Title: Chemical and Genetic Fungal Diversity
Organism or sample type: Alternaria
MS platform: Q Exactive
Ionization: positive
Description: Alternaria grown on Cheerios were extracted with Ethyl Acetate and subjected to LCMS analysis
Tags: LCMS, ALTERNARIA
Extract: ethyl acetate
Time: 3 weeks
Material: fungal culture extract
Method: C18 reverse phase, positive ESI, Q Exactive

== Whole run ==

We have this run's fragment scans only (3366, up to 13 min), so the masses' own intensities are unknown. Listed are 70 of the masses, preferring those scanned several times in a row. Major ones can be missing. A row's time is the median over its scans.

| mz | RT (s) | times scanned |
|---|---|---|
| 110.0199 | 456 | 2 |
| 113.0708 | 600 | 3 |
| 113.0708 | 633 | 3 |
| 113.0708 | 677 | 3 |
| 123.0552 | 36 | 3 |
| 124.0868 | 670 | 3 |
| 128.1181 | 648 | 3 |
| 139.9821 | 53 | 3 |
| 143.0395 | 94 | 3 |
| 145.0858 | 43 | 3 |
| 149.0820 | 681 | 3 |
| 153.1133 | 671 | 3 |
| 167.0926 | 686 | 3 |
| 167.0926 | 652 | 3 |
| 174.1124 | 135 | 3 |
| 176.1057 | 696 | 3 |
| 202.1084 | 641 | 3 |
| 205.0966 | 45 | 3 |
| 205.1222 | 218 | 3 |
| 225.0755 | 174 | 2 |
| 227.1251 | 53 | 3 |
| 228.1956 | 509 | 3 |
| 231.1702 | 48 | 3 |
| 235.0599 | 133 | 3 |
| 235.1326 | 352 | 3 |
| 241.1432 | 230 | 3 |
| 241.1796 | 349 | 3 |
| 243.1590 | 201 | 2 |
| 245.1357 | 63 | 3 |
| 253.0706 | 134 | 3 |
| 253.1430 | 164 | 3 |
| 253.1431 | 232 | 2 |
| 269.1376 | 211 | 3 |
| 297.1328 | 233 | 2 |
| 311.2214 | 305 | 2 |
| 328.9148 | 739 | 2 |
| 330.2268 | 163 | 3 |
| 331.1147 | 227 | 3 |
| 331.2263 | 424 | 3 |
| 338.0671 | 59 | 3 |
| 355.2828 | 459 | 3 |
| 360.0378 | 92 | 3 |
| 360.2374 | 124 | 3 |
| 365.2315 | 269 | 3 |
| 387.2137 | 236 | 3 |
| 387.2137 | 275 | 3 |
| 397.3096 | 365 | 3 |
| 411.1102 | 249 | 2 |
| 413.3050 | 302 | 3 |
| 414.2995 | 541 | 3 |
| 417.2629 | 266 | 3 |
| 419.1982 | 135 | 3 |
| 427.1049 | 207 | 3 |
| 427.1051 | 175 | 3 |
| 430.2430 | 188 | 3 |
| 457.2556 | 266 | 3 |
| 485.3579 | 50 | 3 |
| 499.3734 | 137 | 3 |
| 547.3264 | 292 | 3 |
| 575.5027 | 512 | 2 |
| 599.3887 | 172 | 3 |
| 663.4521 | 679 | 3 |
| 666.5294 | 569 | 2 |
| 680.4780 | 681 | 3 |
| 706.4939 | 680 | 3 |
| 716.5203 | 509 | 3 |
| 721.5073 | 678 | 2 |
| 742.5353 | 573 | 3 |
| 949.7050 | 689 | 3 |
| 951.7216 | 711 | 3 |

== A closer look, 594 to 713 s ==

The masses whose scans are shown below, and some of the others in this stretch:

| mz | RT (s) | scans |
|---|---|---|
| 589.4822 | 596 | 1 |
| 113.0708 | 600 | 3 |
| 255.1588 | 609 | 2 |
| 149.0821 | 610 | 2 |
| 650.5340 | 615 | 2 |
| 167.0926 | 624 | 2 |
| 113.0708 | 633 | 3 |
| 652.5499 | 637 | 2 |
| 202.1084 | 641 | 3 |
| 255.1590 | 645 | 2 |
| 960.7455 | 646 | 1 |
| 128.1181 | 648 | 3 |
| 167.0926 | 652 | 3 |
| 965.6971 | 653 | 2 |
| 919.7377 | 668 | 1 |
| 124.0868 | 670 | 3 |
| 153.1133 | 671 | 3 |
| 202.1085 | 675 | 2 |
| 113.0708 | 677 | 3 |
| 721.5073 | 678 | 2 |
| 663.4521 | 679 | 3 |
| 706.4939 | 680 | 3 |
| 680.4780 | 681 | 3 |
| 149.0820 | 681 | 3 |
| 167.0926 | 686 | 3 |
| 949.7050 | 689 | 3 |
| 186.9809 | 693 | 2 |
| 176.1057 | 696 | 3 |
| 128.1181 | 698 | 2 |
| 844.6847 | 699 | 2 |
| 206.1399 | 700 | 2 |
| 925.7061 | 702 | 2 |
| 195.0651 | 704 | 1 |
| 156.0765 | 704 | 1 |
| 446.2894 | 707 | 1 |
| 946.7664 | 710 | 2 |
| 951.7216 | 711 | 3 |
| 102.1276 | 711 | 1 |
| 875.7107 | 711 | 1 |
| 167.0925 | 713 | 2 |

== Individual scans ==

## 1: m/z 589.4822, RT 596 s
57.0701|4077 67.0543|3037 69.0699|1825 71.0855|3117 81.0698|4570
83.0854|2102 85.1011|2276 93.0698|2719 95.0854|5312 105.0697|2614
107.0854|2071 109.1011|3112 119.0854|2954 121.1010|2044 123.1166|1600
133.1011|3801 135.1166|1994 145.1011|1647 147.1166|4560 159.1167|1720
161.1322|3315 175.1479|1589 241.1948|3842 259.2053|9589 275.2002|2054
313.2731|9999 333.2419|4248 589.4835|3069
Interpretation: Ion C37H65O5+, likely [M+H]+ of C37H64O5; structure open. Likely class: Glycerolipids.
Peak assignments: m/z 589.4835 precursor; m/z 333.2419 C21H33O3+; m/z 313.2731 C19H37O3+; m/z 275.2002 C18H27O2+; m/z 259.2053 C18H27O+; m/z 241.1948 C18H25+; m/z 175.1479 C13H19+; m/z 161.1322 C12H17+; m/z 159.1167 C12H15+; m/z 147.1166 C11H15+; m/z 145.1011 C11H13+; m/z 135.1166 C10H15+; m/z 133.1011 C10H13+; m/z 123.1166 C9H15+; m/z 119.0854 C9H11+; m/z 109.1011 C8H13+; m/z 107.0854 C8H11+; m/z 105.0697 C8H9+; m/z 95.0854 C7H11+; m/z 93.0698 C7H9+; m/z 85.1011 C6H13+; m/z 83.0854 C6H11+; m/z 81.0698 C6H9+; m/z 71.0855 C5H11+; m/z 69.0699 C5H9+; m/z 67.0543 C5H7+; m/z 57.0701 C4H9+

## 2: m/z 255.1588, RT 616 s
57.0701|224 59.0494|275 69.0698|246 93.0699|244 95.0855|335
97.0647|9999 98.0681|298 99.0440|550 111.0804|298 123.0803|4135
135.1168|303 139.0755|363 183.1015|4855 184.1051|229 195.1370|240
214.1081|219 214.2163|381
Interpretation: Ion C14H23O4+, likely [M+H]+ of C14H22O4; structure open.
Peak assignments: m/z 183.1015 C10H15O3+ (C4H8O lost); m/z 123.0803 C8H11O+; m/z 99.0440 C5H7O2+; m/z 97.0647 C6H9O+

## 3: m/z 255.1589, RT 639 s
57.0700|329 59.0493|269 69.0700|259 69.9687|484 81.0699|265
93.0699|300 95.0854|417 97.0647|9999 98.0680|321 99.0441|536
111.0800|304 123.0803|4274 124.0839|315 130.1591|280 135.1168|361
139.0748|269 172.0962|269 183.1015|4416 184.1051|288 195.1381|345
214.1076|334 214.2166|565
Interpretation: Ion C14H23O4+, likely [M+H]+ of C14H22O4; structure open.
Peak assignments: m/z 183.1015 C10H15O3+ (C4H8O lost); m/z 123.0803 C8H11O+; m/z 99.0441 C5H7O2+; m/z 97.0647 C6H9O+; m/z 95.0854 C7H11+

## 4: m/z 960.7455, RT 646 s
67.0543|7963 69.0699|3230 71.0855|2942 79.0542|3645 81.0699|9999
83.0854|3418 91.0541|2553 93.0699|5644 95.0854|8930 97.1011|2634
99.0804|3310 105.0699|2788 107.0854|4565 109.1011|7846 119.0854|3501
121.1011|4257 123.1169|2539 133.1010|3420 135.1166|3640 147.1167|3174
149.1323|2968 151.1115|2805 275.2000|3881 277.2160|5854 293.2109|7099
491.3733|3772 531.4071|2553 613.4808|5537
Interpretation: By mass alone: 151.1115 C10H15O+, 149.1323 C11H17+, 147.1167 C11H15+, 135.1166 C10H15+, 133.1010 C10H13+, 123.1169 C9H15+, 119.0854 C9H11+, 109.1011 C8H13+, 107.0854 C8H11+, 105.0699 C8H9+, 99.0804 C6H11O+, 97.1011 C7H13+, 95.0854 C7H11+, 93.0699 C7H9+, 91.0541 C7H7+, 83.0854 C6H11+, 81.0699 C6H9+, 79.0542 C6H7+, 71.0855 C5H11+, 69.0699 C5H9+, 67.0543 C5H7+. Commonly read as 91.0541 (benzyl or tropylium), though other structures fit. No confident formula. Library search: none.

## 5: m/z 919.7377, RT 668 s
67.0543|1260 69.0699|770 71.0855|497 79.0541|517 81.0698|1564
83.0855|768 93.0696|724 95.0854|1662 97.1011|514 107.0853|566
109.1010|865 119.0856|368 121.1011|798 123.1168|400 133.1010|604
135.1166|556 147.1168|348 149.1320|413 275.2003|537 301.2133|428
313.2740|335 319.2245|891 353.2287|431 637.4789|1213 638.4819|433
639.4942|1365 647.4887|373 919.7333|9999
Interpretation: Ion C57H100NaO7+, likely [M+Na]+ of C57H100O7; structure open.
Peak assignments: m/z 919.7333 precursor; m/z 647.4887 C39H67O7+; m/z 639.4942 C39H68NaO5+; m/z 637.4789 C39H66NaO5+; m/z 353.2287 C18H34NaO5+; m/z 319.2245 C18H32NaO3+; m/z 313.2740 C19H37O3+; m/z 301.2133 C18H30NaO2+; m/z 275.2003 C18H27O2+; m/z 149.1320 C11H17+; m/z 147.1168 C11H15+; m/z 135.1166 C10H15+; m/z 133.1010 C10H13+; m/z 123.1168 C9H15+; m/z 119.0856 C9H11+; m/z 109.1010 C8H13+; m/z 107.0853 C8H11+; m/z 97.1011 C7H13+; m/z 95.0854 C7H11+; m/z 93.0696 C7H9+; m/z 83.0855 C6H11+; m/z 81.0698 C6H9+; m/z 79.0541 C6H7+; m/z 71.0855 C5H11+; m/z 69.0699 C5H9+; m/z 67.0543 C5H7+

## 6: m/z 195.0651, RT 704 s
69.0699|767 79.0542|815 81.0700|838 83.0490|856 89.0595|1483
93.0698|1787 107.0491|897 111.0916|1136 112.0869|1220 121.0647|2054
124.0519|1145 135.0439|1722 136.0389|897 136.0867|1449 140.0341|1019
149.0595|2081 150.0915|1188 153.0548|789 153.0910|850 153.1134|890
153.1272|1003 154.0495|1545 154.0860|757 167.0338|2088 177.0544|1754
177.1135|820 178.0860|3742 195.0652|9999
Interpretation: Losses from the precursor: H2O to 177.0544, C2H4 to 167.0338, CH2O2 to 149.0595, C2H2O3 to 121.0647. By mass alone: 154.0495 C7H8NO3+, 153.0548 C8H9O3+, 140.0341 C6H6NO3+, 121.0647 C8H9O+, 112.0869 C5H10N3+, 107.0491 C7H7O+, 93.0698 C7H9+, 89.0595 C4H9O2+, 83.0490 C5H7O+, 81.0700 C6H9+, 79.0542 C6H7+, 69.0699 C5H9+. Commonly read as 89.0595 (polyethylene glycol unit), though other structures fit. No confident formula. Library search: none.

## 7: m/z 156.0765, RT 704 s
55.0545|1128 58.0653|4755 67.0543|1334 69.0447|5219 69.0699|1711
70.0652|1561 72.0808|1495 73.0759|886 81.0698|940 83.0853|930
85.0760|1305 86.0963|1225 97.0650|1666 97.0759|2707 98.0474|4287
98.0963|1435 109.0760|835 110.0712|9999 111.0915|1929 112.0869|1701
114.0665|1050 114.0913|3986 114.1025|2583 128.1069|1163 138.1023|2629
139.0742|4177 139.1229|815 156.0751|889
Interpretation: Tentatively histidine, NC(Cc1c[nH]cn1)C(=O)O (C6H9N3O2, [M+H]+).
Peak assignments: m/z 156.0751 precursor; m/z 139.0742 C6H9N3O+•; m/z 114.0665 C4H8N3O+ (C2H2O lost); m/z 112.0869 C5H10N3+ (CO2 lost); m/z 110.0712 C5H8N3+ (CH2O2 lost); m/z 97.0759 C5H9N2+ (CHNO2 lost); m/z 85.0760 C4H9N2+ (C2HNO2 lost); m/z 73.0759 C3H9N2+ (C3HNO2 lost); m/z 72.0808 C4H10N+ (C2N2O2 lost); m/z 70.0652 C4H8N+ (C2H2N2O2 lost); m/z 69.0699 C5H9+ (CHN3O2 lost); m/z 69.0447 C3H5N2+ (C3H5NO2 lost); m/z 67.0543 C5H7+ (CH3N3O2 lost); m/z 58.0653 C3H8N+ (C3H2N2O2 lost); m/z 55.0545 C4H7+
Structure candidates for C6H9N3O2 [M+H]+, most likely first: histidine, NC(Cc1c[nH]cn1)C(=O)O 58%; something else 42%

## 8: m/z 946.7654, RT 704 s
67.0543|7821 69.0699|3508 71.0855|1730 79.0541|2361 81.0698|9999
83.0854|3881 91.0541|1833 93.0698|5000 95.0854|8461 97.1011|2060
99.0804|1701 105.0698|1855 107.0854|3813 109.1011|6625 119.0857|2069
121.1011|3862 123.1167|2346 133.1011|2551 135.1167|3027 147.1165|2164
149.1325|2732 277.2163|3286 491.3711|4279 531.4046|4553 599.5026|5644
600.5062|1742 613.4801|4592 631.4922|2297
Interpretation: Tentative composition C57H104NO9+.
Peak assignments: m/z 631.4922 C39H67O6+; m/z 613.4801 C39H65O5+; m/z 599.5026 C39H67O4+; m/z 531.4046 C33H55O5+; m/z 491.3711 C30H51O5+; m/z 277.2163 C18H29O2+; m/z 149.1325 C11H17+; m/z 147.1165 C11H15+; m/z 135.1167 C10H15+; m/z 133.1011 C10H13+; m/z 123.1167 C9H15+; m/z 119.0857 C9H11+; m/z 109.1011 C8H13+; m/z 107.0854 C8H11+; m/z 105.0698 C8H9+; m/z 99.0804 C6H11O+; m/z 97.1011 C7H13+; m/z 95.0854 C7H11+; m/z 93.0698 C7H9+; m/z 91.0541 C7H7+; m/z 83.0854 C6H11+; m/z 81.0698 C6H9+; m/z 79.0541 C6H7+; m/z 71.0855 C5H11+; m/z 69.0699 C5H9+; m/z 67.0543 C5H7+

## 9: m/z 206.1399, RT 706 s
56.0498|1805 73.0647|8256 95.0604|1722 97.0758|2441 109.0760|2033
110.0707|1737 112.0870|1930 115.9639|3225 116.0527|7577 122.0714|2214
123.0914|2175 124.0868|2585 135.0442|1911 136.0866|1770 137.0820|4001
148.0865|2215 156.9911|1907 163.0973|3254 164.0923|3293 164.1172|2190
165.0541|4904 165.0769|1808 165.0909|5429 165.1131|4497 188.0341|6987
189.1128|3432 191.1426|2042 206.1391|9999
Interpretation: Tentative composition C10H16N5+. This ion alone may not settle the call.
Peak assignments: m/z 206.1391 precursor; m/z 189.1128 C10H13N4+ (NH3 lost); m/z 165.1131 C8H13N4+ (C2H3N lost); m/z 164.1172 C9H14N3+ (CH2N2 lost); m/z 164.0923 C7H10N5+ (C3H6 lost); m/z 163.0973 C8H11N4+ (C2H5N lost); m/z 148.0865 C8H10N3+ (C2H6N2 lost); m/z 137.0820 C6H9N4+ (C4H7N lost); m/z 136.0866 C7H10N3+ (C3H6N2 lost); m/z 124.0868 C6H10N3+ (C4H6N2 lost); m/z 123.0914 C7H11N2+ (C3H5N3 lost); m/z 122.0714 C6H8N3+ (C4H8N2 lost); m/z 112.0870 C5H10N3+ (C5H6N2 lost); m/z 110.0707 C5H8N3+ (C5H8N2 lost); m/z 109.0760 C6H9N2+ (C4H7N3 lost); m/z 97.0758 C5H9N2+; m/z 95.0604 C5H7N2+; m/z 56.0498 C3H6N+

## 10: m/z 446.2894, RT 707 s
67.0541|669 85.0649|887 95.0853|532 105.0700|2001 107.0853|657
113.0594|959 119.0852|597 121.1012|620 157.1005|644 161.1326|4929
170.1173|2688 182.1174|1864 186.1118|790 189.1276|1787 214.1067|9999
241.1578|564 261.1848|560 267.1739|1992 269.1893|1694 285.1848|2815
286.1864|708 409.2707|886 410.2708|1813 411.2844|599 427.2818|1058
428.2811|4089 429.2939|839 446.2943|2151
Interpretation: Ion C26H40NO5+, likely [M+H]+ of C26H39NO5; structure open.
Peak assignments: m/z 446.2943 precursor; m/z 285.1848 C19H25O2+; m/z 269.1893 C19H25O+; m/z 267.1739 C19H23O+; m/z 261.1848 C17H25O2+; m/z 241.1578 C17H21O+; m/z 214.1067 C10H16NO4+; m/z 189.1276 C13H17O+; m/z 186.1118 C9H16NO3+; m/z 182.1174 C10H16NO2+; m/z 170.1173 C9H16NO2+; m/z 161.1326 C12H17+; m/z 157.1005 C12H13+; m/z 119.0852 C9H11+; m/z 113.0594 C6H9O2+; m/z 107.0853 C8H11+; m/z 105.0700 C8H9+; m/z 95.0853 C7H11+; m/z 85.0649 C5H9O+; m/z 67.0541 C5H7+

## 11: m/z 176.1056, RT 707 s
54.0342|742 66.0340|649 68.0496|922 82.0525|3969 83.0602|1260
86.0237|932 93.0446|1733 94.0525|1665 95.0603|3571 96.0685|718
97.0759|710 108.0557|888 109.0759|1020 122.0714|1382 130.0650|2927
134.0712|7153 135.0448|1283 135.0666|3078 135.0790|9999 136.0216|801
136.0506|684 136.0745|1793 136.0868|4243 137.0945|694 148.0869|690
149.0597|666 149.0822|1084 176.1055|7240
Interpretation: Losses from the precursor: C2H6O to 130.0650. By mass alone: 149.0822 C7H9N4+, 148.0869 C8H10N3+, 136.0868 C7H10N3+, 135.0666 C6H7N4+, 134.0712 C7H8N3+, 130.0650 C9H8N+, 122.0714 C6H8N3+, 109.0759 C6H9N2+, 108.0557 C5H6N3+, 68.0496 C4H6N+, 66.0340 C4H4N+, 54.0342 C3H4N+. Commonly read as 130.0650 (indole methylene), though other structures fit. No confident formula. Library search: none.

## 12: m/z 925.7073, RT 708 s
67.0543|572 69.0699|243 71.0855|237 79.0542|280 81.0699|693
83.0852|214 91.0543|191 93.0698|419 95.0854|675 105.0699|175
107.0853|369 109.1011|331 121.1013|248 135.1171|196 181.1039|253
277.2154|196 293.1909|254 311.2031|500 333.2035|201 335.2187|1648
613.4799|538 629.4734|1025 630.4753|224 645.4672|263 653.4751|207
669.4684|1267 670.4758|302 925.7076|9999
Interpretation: Tentative composition C55H98NaO9+.
Peak assignments: m/z 925.7076 precursor; m/z 670.4758 C39H67NaO7+•; m/z 669.4684 C39H66NaO7+; m/z 653.4751 C39H66NaO6+; m/z 645.4672 C37H66NaO7+; m/z 629.4734 C37H66NaO6+; m/z 335.2187 C18H32NaO4+; m/z 333.2035 C18H30NaO4+; m/z 277.2154 C18H29O2+; m/z 135.1171 C10H15+; m/z 109.1011 C8H13+; m/z 107.0853 C8H11+; m/z 105.0699 C8H9+; m/z 95.0854 C7H11+; m/z 93.0698 C7H9+; m/z 91.0543 C7H7+; m/z 83.0852 C6H11+; m/z 81.0699 C6H9+; m/z 79.0542 C6H7+; m/z 71.0855 C5H11+; m/z 69.0699 C5H9+; m/z 67.0543 C5H7+

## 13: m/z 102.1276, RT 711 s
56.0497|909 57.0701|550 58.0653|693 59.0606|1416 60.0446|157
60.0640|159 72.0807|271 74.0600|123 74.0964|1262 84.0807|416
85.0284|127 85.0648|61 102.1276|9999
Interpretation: Composition C6H16N+; not identified further.

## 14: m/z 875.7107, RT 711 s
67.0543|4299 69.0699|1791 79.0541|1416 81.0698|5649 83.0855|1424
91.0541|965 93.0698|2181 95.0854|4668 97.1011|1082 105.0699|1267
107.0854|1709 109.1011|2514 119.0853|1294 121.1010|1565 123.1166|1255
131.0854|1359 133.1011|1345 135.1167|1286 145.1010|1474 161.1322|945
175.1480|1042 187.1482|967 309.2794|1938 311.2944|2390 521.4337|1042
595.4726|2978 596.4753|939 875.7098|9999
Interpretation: By mass alone: 161.1322 C12H17+, 145.1010 C11H13+, 135.1167 C10H15+, 133.1011 C10H13+, 131.0854 C10H11+, 123.1166 C9H15+, 119.0853 C9H11+, 109.1011 C8H13+, 107.0854 C8H11+, 105.0699 C8H9+, 97.1011 C7H13+, 95.0854 C7H11+, 93.0698 C7H9+, 91.0541 C7H7+, 83.0855 C6H11+, 81.0698 C6H9+, 79.0541 C6H7+, 69.0699 C5H9+, 67.0543 C5H7+. Commonly read as 91.0541 (benzyl or tropylium), though other structures fit. No confident formula. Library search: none.

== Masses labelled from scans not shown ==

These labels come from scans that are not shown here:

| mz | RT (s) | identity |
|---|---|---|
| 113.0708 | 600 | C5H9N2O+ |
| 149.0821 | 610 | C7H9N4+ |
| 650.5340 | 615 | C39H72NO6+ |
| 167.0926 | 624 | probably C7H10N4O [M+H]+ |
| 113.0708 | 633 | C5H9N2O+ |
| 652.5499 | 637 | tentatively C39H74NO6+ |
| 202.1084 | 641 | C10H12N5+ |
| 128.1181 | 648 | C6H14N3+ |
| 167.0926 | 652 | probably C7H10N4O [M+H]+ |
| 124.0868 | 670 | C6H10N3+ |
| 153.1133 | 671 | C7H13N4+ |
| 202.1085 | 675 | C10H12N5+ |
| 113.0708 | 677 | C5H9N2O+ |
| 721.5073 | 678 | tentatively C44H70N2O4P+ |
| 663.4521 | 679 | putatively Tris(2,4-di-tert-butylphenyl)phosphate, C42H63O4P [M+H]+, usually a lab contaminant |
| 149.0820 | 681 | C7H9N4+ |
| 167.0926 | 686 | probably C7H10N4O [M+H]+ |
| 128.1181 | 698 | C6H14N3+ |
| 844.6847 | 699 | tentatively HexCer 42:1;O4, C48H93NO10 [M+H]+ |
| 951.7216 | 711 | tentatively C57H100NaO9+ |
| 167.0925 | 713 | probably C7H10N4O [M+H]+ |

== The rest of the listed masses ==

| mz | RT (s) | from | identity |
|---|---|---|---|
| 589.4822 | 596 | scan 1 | probably C37H64O5 [M+H]+ |
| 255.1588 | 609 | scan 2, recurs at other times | probably C14H22O4 [M+H]+ (perhaps background, or a peak's tail) |
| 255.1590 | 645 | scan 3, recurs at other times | probably C14H22O4 [M+H]+ (perhaps background, or a peak's tail) |
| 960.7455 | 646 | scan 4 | no label |
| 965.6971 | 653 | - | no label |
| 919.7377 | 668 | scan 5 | probably C57H100O7 [M+Na]+ |
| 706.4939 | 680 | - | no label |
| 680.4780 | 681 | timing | probably [M+NH4]+ of the molecule that gives 663.4521 (putatively Tris(2,4-di-tert-butylphenyl)phosphate), usually a lab contaminant |
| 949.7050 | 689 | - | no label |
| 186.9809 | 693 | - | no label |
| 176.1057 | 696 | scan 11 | no label |
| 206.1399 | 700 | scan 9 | tentatively C10H16N5+ |
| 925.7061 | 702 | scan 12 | tentatively C55H98NaO9+ |
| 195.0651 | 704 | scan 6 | no label |
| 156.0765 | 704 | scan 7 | tentatively histidine, C6H9N3O2 [M+H]+ |
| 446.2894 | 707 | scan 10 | probably C26H39NO5 [M+H]+ |
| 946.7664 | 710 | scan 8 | tentatively C57H104NO9+ |
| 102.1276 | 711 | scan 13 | probably C6H16N+ |
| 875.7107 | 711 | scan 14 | no label |

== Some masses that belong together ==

- At 679 s, 2 masses probably come from one molecule, putatively Tris(2,4-di-tert-butylphenyl)phosphate (C42H63O4P), usually a lab contaminant: 663.4521 [M+H]+ and 680.4780 [M+NH4]+.